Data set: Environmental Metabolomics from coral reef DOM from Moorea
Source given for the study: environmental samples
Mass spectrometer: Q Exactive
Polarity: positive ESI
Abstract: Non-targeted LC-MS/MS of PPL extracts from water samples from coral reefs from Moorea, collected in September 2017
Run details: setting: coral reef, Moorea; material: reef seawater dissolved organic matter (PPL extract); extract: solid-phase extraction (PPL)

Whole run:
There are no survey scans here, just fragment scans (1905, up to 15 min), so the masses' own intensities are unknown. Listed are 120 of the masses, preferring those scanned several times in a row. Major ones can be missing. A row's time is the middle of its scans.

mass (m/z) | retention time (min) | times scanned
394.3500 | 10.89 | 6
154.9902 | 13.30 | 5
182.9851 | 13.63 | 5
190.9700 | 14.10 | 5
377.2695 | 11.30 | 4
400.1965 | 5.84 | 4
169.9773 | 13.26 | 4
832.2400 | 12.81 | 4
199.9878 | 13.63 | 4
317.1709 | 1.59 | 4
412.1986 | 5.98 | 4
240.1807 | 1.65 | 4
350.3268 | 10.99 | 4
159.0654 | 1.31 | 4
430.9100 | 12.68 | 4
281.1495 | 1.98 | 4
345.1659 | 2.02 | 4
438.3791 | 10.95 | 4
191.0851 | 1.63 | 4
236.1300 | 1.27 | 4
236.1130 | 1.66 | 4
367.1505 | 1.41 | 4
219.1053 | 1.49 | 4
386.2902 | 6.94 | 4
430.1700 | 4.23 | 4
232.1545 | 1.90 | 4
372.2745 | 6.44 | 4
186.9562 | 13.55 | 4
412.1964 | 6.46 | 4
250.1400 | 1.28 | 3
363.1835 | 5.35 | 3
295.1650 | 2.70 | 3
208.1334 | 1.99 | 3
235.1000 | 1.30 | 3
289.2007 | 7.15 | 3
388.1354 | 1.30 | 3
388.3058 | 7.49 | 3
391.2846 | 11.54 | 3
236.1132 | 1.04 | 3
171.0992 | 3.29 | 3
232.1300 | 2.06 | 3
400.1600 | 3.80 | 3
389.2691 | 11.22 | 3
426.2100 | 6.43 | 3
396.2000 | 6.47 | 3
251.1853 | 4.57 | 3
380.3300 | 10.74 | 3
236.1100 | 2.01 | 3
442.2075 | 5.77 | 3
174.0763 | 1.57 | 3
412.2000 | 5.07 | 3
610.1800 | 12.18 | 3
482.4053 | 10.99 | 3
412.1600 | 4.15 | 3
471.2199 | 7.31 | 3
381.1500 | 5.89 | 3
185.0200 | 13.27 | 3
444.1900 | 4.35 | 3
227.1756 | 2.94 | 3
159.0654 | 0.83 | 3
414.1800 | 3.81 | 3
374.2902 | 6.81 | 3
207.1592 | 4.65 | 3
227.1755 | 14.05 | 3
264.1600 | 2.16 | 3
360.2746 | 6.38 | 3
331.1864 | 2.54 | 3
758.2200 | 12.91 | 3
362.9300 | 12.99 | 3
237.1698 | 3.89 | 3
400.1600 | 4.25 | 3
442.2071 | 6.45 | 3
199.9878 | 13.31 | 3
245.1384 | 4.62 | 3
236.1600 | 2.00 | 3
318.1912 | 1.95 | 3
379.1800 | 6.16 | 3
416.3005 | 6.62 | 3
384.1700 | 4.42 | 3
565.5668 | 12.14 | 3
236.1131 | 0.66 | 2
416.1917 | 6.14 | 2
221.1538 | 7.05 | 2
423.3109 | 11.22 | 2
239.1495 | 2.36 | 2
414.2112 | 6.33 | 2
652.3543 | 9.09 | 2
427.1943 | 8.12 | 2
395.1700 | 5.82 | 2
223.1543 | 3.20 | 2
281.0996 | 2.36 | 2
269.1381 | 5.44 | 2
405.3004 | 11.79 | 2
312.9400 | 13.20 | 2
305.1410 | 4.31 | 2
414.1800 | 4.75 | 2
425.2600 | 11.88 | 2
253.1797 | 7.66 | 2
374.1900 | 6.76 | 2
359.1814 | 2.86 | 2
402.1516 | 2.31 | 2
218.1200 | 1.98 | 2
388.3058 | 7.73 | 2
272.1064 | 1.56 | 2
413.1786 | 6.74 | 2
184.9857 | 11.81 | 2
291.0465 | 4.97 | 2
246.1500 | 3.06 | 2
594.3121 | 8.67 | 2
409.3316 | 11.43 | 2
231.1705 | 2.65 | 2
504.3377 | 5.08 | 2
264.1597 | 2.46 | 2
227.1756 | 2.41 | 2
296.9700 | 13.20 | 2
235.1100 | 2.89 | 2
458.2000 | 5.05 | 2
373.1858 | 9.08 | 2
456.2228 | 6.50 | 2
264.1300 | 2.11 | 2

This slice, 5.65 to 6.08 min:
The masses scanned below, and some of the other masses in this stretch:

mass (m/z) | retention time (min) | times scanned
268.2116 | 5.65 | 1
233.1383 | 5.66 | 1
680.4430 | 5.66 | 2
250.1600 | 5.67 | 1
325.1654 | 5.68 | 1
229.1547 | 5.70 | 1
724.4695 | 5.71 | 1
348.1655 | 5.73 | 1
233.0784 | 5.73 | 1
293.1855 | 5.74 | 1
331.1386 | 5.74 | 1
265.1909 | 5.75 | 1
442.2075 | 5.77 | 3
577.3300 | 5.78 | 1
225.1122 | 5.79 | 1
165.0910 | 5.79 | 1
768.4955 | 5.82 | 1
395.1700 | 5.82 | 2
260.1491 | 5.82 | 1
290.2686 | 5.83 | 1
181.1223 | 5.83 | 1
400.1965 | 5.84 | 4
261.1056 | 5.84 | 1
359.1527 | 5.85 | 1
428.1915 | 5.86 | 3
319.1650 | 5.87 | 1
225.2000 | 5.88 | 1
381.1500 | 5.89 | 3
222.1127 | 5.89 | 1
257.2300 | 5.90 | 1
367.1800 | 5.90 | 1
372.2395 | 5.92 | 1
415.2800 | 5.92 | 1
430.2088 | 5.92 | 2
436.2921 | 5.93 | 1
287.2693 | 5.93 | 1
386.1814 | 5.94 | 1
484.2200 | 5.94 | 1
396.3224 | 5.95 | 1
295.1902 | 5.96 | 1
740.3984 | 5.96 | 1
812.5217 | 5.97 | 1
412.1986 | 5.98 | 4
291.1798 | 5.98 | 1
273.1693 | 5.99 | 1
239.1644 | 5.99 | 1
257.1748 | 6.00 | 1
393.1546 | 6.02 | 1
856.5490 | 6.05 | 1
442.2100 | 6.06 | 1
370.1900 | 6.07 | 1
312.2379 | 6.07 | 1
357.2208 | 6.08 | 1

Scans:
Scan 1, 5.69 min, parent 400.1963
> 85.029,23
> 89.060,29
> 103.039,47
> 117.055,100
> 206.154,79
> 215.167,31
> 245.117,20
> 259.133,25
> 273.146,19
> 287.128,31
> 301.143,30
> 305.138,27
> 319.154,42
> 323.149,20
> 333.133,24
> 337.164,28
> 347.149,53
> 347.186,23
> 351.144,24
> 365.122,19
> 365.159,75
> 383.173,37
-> Ion formula C19H30NO8+; adduct and structure open. A better scan would help confirm this.
Fragment ions:
  365.159 C19H25O7+ (loss of H2O + NH3)
  351.144 C18H23O7+
  347.149 C19H23O6+ (loss of 2 H2O + NH3)
  337.164 C18H25O6+ (loss of CH5NO2)
  333.133 C18H21O6+
  323.149 C17H23O6+ (loss of C2H7NO2)
  319.154 C18H23O5+
  305.138 C17H21O5+
  301.143 C18H21O4+
  287.128 C17H19O4+
  259.133 C16H19O3+
  215.167 C15H21N+•
  206.154 C13H20NO+
  117.055 C5H9O3+
  103.039 C4H7O3+
  89.060 C4H9O2+
  85.029 C4H5O2+

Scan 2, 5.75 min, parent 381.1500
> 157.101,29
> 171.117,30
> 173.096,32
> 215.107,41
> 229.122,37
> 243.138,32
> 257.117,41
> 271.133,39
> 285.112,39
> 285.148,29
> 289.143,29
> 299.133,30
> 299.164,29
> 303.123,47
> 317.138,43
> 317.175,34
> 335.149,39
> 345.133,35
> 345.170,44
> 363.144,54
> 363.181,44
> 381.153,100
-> Probably not a sample metabolite as such: calcium adduct ion, CaC14H31NO6S+.

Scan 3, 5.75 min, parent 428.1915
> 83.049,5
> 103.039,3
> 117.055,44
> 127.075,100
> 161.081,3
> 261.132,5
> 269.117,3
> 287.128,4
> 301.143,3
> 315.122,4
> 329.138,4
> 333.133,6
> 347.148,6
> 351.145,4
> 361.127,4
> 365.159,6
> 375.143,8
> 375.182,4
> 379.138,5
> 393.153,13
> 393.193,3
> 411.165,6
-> Likely formula C20H26O9 ([M+NH4]+, ion C20H30NO9+).
Fragment ions:
  411.165 C20H27O9+ (loss of NH3)
  379.138 C19H23O8+
  365.159 C19H25O7+ (loss of CH5NO2)
  351.145 C18H23O7+ (loss of C2H7NO2)
  347.148 C19H23O6+
  333.133 C18H21O6+
  315.122 C18H19O5+
  287.128 C17H19O4+
  127.075 C7H11O2+
  117.055 C5H9O3+
  83.049 C5H7O+

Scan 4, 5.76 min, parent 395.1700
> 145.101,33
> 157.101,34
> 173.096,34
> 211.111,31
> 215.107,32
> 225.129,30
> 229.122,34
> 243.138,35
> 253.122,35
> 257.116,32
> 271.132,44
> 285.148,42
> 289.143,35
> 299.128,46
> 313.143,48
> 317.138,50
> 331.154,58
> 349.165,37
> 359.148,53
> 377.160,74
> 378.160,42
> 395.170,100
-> Likely formula C20H26O8 ([M+H]+, ion C20H27O8+).
Fragment ions:
  395.170 precursor
  377.160 C20H25O7+ (loss of H2O)
  359.148 C20H23O6+ (loss of 2 H2O)
  349.165 C19H25O6+ (loss of CH2O2)
  331.154 C19H23O5+ (loss of CH2O2 + H2O)
  317.138 C18H21O5+ (loss of C2H6O3)
  313.143 C19H21O4+
  299.128 C18H19O4+
  289.143 C17H21O4+
  285.148 C18H21O3+
  271.132 C17H19O3+
  253.122 C17H17O2+
  243.138 C16H19O2+
  229.122 C15H17O2+
  215.107 C14H15O2+
  211.111 C15H15O+
  173.096 C12H13O+
  157.101 C12H13+
  145.101 C11H13+

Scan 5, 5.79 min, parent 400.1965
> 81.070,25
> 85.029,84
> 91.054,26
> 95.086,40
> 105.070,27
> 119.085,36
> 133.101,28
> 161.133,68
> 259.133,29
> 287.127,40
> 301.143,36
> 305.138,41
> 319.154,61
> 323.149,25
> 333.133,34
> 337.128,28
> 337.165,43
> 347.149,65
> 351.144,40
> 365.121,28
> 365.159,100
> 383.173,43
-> Ion formula C19H30NO8+; adduct and structure open.
Fragment ions:
  365.159 C19H25O7+ (loss of H2O + NH3)
  351.144 C18H23O7+
  347.149 C19H23O6+ (loss of 2 H2O + NH3)
  337.165 C18H25O6+ (loss of CH5NO2)
  337.128 C17H21O7+
  333.133 C18H21O6+
  323.149 C17H23O6+ (loss of C2H7NO2)
  319.154 C18H23O5+
  305.138 C17H21O5+
  301.143 C18H21O4+
  287.127 C17H19O4+
  259.133 C16H19O3+
  161.133 C12H17+
  133.101 C10H13+
  119.085 C9H11+
  105.070 C8H9+
  95.086 C7H11+
  91.054 C7H7+
  85.029 C4H5O2+
  81.070 C6H9+

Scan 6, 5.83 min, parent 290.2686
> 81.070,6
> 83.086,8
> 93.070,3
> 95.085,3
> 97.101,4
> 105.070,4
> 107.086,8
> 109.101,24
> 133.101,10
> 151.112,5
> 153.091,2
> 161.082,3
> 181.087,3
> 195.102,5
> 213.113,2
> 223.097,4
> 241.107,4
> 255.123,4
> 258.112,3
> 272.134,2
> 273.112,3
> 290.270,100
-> Best ion formula, uncertain: C16H36NO3+. A better scan would help confirm this.
Fragment ions:
  290.270 precursor
  151.112 C10H15O+
  133.101 C10H13+
  109.101 C8H13+
  107.086 C8H11+
  105.070 C8H9+
  97.101 C7H13+
  95.085 C7H11+
  93.070 C7H9+
  83.086 C6H11+
  81.070 C6H9+

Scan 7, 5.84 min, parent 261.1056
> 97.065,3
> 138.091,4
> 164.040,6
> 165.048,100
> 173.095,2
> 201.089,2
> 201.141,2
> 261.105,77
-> Best ion formula, uncertain: C14H17N2OS+.
Fragment ions:
  261.105 precursor
  165.048 C8H9N2S+ (loss of C6H8O)
  138.091 C8H12NO+

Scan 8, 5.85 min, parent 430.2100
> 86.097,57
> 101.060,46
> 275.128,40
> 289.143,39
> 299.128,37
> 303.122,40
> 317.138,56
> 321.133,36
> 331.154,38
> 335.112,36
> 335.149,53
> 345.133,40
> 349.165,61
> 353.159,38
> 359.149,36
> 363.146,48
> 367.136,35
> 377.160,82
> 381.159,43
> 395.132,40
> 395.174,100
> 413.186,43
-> Small ions: 101.060 C5H9O2+, 86.097 C5H12N+.

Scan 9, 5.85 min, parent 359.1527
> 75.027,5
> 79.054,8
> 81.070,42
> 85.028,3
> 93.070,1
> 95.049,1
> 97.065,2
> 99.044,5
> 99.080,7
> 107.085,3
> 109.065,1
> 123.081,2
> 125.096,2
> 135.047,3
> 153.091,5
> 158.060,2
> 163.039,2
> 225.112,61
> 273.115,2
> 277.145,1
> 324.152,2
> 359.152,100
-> Ranked ion formulas (unconfirmed): C17H27O6S+ 0.77. Top candidate: [M+H]+ of C17H26O6S. Under C17H27O6S+: assigned ions: 225.112 C12H17O4+, 153.091 C9H13O2+, 135.047 C5H11O2S+, 107.085 C8H11+, 99.080 C6H11O+, 99.044 C5H7O2+, 85.028 C4H5O2+, 81.070 C6H9+, 79.054 C6H7+, 75.027 C3H7S+.

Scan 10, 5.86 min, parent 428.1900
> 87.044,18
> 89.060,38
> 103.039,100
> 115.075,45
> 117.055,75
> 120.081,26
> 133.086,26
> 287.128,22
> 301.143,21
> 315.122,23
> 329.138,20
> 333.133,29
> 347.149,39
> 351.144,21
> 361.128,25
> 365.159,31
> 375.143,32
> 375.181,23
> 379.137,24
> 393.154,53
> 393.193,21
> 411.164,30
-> Ion formula C20H30NO9+; adduct and structure open.
Fragment ions:
  393.154 C20H25O8+ (loss of H2O + NH3)
  375.143 C20H23O7+ (loss of 2 H2O + NH3)
  365.159 C19H25O7+ (loss of CH5NO2)
  361.128 C19H21O7+
  351.144 C18H23O7+ (loss of C2H7NO2)
  347.149 C19H23O6+
  333.133 C18H21O6+
  329.138 C19H21O5+
  315.122 C18H19O5+
  301.143 C18H21O4+
  287.128 C17H19O4+
  133.086 C6H13O3+
  117.055 C5H9O3+
  115.075 C6H11O2+
  103.039 C4H7O3+
  89.060 C4H9O2+
  87.044 C4H7O2+

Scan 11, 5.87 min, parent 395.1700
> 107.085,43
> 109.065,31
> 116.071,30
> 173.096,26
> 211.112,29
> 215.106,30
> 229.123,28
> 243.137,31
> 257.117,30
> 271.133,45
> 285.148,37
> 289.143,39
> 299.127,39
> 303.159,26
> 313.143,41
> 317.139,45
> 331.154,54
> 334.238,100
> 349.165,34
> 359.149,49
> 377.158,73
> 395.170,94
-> Likely formula C20H26O8 ([M+H]+, ion C20H27O8+).
Fragment ions:
  395.170 precursor
  377.158 C20H25O7+ (loss of H2O)
  359.149 C20H23O6+ (loss of 2 H2O)
  349.165 C19H25O6+ (loss of CH2O2)
  331.154 C19H23O5+ (loss of CH2O2 + H2O)
  317.139 C18H21O5+ (loss of C2H6O3)
  313.143 C19H21O4+
  303.159 C18H23O4+ (loss of C2H4O4)
  299.127 C18H19O4+
  289.143 C17H21O4+
  285.148 C18H21O3+
  271.133 C17H19O3+
  257.117 C16H17O3+
  243.137 C16H19O2+
  229.123 C15H17O2+
  215.106 C14H15O2+
  211.112 C15H15O+
  173.096 C12H13O+
  109.065 C7H9O+
  107.085 C8H11+

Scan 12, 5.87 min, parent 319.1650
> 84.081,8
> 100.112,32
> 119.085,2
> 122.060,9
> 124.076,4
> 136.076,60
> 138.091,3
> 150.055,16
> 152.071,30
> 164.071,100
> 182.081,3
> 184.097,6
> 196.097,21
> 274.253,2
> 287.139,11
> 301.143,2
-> Likely formula C17H22N2O4 ([M+H]+, ion C17H23N2O4+).
Fragment ions:
  287.139 C16H19N2O3+ (loss of CH4O)
  196.097 C10H14NO3+
  184.097 C9H14NO3+
  164.071 C9H10NO2+
  152.071 C8H10NO2+
  150.055 C8H8NO2+
  136.076 C8H10NO+
  124.076 C7H10NO+
  122.060 C7H8NO+
  100.112 C6H14N+
  84.081 C5H10N+

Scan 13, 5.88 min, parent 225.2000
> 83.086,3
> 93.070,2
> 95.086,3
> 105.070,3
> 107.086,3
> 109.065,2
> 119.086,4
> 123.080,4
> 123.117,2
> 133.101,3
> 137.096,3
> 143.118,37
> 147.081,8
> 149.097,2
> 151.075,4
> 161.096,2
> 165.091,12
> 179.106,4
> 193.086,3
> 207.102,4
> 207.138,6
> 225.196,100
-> No annotation.

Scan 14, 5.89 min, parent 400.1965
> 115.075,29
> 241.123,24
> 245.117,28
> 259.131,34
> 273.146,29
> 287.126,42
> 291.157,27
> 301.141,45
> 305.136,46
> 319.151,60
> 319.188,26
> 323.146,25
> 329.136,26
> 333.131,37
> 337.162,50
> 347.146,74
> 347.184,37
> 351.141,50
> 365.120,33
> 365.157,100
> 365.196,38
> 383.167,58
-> Ion formula C19H30NO8+; adduct and structure open. A better scan would help confirm this.

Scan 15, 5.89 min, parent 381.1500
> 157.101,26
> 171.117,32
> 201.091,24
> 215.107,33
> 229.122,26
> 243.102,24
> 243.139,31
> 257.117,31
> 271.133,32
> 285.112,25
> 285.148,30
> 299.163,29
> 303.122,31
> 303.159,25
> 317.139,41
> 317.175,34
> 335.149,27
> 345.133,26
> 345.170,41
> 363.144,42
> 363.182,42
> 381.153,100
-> Probably not a sample metabolite as such: calcium adduct ion, CaC14H31NO6S+.

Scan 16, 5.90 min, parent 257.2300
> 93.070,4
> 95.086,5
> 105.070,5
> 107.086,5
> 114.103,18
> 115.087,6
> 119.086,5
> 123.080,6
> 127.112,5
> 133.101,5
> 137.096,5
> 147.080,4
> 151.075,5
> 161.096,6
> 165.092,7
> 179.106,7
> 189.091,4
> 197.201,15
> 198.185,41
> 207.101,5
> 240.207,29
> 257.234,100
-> No confident match or formula.

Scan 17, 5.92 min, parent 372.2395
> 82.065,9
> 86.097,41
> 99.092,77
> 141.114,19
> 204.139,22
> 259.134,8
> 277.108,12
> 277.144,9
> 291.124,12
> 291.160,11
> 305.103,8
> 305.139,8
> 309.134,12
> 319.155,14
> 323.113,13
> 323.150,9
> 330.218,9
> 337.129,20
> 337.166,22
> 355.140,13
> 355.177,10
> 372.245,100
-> Small ions: 141.114 C6H13N4+, 99.092 C5H11N2+, 86.097 C5H12N+, 82.065 C5H8N+. Ranked ion formulas (unconfirmed): C20H30N5O2+ 0.10.

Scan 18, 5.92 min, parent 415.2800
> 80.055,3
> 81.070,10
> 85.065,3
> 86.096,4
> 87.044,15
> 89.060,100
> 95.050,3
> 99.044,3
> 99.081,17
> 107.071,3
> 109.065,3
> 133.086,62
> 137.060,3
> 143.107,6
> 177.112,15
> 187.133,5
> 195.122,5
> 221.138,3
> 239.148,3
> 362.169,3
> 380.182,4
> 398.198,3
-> Best ion formula, uncertain: C21H39N2O6+. Another ion of the same compound would help confirm this.
Fragment ions:
  195.122 C8H19O5+
  187.133 C10H19O3+
  143.107 C8H15O2+
  99.081 C6H11O+
  87.044 C4H7O2+
  86.096 C5H12N+
  81.070 C6H9+

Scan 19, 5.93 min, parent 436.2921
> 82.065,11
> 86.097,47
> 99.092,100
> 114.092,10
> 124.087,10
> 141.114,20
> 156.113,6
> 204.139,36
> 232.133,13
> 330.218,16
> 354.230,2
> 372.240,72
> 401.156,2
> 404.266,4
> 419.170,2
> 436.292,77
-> Small ions: 156.113 C7H14N3O+, 141.114 C6H13N4+, 124.087 C6H10N3+, 114.092 C6H12NO+, 99.092 C5H11N2+, 86.097 C5H12N+, 82.065 C5H8N+. Ranked ion formulas (unconfirmed): C22H38N5O4+ 0.48.

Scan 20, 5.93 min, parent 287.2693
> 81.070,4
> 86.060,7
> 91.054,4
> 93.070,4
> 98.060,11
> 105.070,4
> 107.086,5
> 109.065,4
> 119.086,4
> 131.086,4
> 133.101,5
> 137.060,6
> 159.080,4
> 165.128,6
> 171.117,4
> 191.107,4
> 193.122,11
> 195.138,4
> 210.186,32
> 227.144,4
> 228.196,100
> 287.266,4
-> Ion formula C16H35N2O2+; adduct and structure open.
Fragment ions:
  287.266 precursor
  228.196 C13H26NO2+ (loss of C3H9N)
  210.186 C13H24NO+
  133.101 C10H13+
  119.086 C9H11+
  107.086 C8H11+
  105.070 C8H9+
  98.060 C5H8NO+
  86.060 C4H8NO+

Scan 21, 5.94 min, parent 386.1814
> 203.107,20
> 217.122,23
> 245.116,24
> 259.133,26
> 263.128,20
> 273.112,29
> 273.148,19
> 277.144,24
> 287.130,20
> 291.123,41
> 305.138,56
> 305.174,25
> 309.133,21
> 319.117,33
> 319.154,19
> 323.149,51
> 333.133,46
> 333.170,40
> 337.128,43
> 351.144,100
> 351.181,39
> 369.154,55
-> Likely formula C18H24O8 ([M+NH4]+, ion C18H28NO8+).
Fragment ions:
  369.154 C18H25O8+ (loss of NH3)
  351.144 C18H23O7+ (loss of H2O + NH3)
  337.128 C17H21O7+
  333.133 C18H21O6+ (loss of 2 H2O + NH3)
  323.149 C17H23O6+ (loss of CH5NO2)
  319.117 C17H19O6+
  309.133 C16H21O6+ (loss of C2H7NO2)
  305.138 C17H21O5+
  291.123 C16H19O5+
  277.144 C16H21O4+
  273.148 C17H21O3+
  273.112 C16H17O4+
  263.128 C15H19O4+
  259.133 C16H19O3+
  245.116 C15H17O3+
  217.122 C14H17O2+
  203.107 C13H15O2+

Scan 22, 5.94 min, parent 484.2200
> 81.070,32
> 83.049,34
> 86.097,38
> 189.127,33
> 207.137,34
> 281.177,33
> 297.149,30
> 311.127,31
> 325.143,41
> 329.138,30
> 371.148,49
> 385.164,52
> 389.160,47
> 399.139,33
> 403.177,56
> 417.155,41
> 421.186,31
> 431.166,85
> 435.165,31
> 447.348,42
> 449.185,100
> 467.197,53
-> Ion formula C23H34NO10+; adduct and structure open.
Fragment ions:
  435.165 C22H27O9+
  421.186 C22H29O8+ (loss of CH5NO2)
  417.155 C22H25O8+
  389.160 C21H25O7+
  385.164 C22H25O6+
  371.148 C21H23O6+
  325.143 C20H21O4+
  281.177 C19H23NO+•
  207.137 C13H19O2+
  189.127 C13H17O+
  83.049 C5H7O+
  81.070 C6H9+

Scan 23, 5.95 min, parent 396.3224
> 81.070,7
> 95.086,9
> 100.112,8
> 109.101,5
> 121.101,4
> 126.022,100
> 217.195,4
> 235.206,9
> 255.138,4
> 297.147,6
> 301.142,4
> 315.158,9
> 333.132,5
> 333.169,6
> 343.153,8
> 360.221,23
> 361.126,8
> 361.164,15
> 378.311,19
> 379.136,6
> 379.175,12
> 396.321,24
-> Ion formula C22H42N3O3+; adduct and structure open. A better scan would help confirm this.

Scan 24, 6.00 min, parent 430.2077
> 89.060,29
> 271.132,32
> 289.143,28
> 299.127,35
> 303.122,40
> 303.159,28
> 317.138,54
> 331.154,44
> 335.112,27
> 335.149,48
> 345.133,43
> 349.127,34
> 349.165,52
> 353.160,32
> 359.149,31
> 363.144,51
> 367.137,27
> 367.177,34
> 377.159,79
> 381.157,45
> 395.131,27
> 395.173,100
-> Ion formula C20H32NO9+; adduct and structure open.
Fragment ions:
  377.159 C20H25O7+ (loss of 2 H2O + NH3)
  363.144 C19H23O7+
  359.149 C20H23O6+
  353.160 C18H25O7+ (loss of C2H7NO2)
  349.165 C19H25O6+
  349.127 C18H21O7+
  345.133 C19H21O6+
  335.149 C18H23O6+
  335.112 C17H19O7+
  331.154 C19H23O5+
  317.138 C18H21O5+
  303.159 C18H23O4+
  303.122 C17H19O5+
  299.127 C18H19O4+
  289.143 C17H21O4+
  271.132 C17H19O3+
  89.060 C4H9O2+

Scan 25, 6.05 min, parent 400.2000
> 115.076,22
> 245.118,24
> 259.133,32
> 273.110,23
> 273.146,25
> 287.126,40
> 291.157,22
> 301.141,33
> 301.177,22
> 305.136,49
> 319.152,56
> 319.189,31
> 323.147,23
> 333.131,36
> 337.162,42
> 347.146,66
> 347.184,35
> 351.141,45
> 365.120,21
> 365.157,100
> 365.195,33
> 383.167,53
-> Small ions: 115.076 C6H11O2+.

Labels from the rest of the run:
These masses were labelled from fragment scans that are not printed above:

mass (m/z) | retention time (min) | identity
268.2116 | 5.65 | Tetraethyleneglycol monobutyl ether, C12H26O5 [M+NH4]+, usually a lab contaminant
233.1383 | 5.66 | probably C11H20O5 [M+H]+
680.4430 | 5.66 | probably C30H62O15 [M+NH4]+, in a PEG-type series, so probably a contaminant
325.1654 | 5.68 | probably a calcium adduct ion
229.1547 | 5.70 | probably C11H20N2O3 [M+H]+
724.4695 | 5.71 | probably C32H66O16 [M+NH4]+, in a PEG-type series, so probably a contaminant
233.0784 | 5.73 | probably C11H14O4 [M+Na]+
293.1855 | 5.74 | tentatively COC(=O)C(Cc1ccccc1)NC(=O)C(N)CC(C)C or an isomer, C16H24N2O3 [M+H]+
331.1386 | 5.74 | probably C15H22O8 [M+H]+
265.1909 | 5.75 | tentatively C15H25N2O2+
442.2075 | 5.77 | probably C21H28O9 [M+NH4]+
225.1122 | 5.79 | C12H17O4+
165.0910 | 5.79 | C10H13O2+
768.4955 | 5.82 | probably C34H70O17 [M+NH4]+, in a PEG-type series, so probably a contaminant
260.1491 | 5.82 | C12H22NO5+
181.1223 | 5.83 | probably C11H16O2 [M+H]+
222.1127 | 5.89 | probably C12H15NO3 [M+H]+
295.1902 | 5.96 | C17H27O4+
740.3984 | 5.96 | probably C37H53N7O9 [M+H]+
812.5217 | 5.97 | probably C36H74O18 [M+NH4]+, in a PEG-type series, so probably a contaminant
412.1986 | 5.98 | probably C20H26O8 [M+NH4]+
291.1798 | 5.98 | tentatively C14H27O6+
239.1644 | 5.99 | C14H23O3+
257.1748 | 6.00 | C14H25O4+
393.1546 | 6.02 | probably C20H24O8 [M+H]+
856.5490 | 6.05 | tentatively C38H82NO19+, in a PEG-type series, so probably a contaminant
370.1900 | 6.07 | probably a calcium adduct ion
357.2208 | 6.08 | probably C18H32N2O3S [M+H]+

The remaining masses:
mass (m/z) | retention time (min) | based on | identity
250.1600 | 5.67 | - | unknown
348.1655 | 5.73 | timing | probably [M+NH4]+ of the molecule that gives 331.1386 (C15H22O8)
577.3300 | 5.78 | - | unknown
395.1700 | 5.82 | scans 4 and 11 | probably C20H26O8 [M+H]+
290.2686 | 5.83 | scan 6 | tentatively C16H36NO3+
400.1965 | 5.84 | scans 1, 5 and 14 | probably C19H30NO8+
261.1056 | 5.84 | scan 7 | tentatively C14H17N2OS+
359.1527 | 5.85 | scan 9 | unknown
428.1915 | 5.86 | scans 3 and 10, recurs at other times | probably C20H26O9 [M+NH4]+ (perhaps background, or a peak's tail)
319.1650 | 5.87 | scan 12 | probably C17H22N2O4 [M+H]+
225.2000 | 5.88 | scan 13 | unknown
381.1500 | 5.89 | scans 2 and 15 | probably a calcium adduct ion
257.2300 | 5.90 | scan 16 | unknown
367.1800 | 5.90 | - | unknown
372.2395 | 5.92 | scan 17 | unknown
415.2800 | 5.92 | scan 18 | tentatively C21H39N2O6+
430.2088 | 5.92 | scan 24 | C20H32NO9+
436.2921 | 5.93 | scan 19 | unknown
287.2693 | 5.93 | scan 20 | C16H35N2O2+
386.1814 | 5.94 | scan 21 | probably C18H24O8 [M+NH4]+
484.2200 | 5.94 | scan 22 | C23H34NO10+
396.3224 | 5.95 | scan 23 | probably C22H42N3O3+
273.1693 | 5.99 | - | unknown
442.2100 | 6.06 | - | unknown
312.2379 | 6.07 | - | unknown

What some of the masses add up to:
- At 5.74 min, 2 masses probably come from one molecule, C15H22O8: 331.1386 [M+H]+ and 348.1655 [M+NH4]+.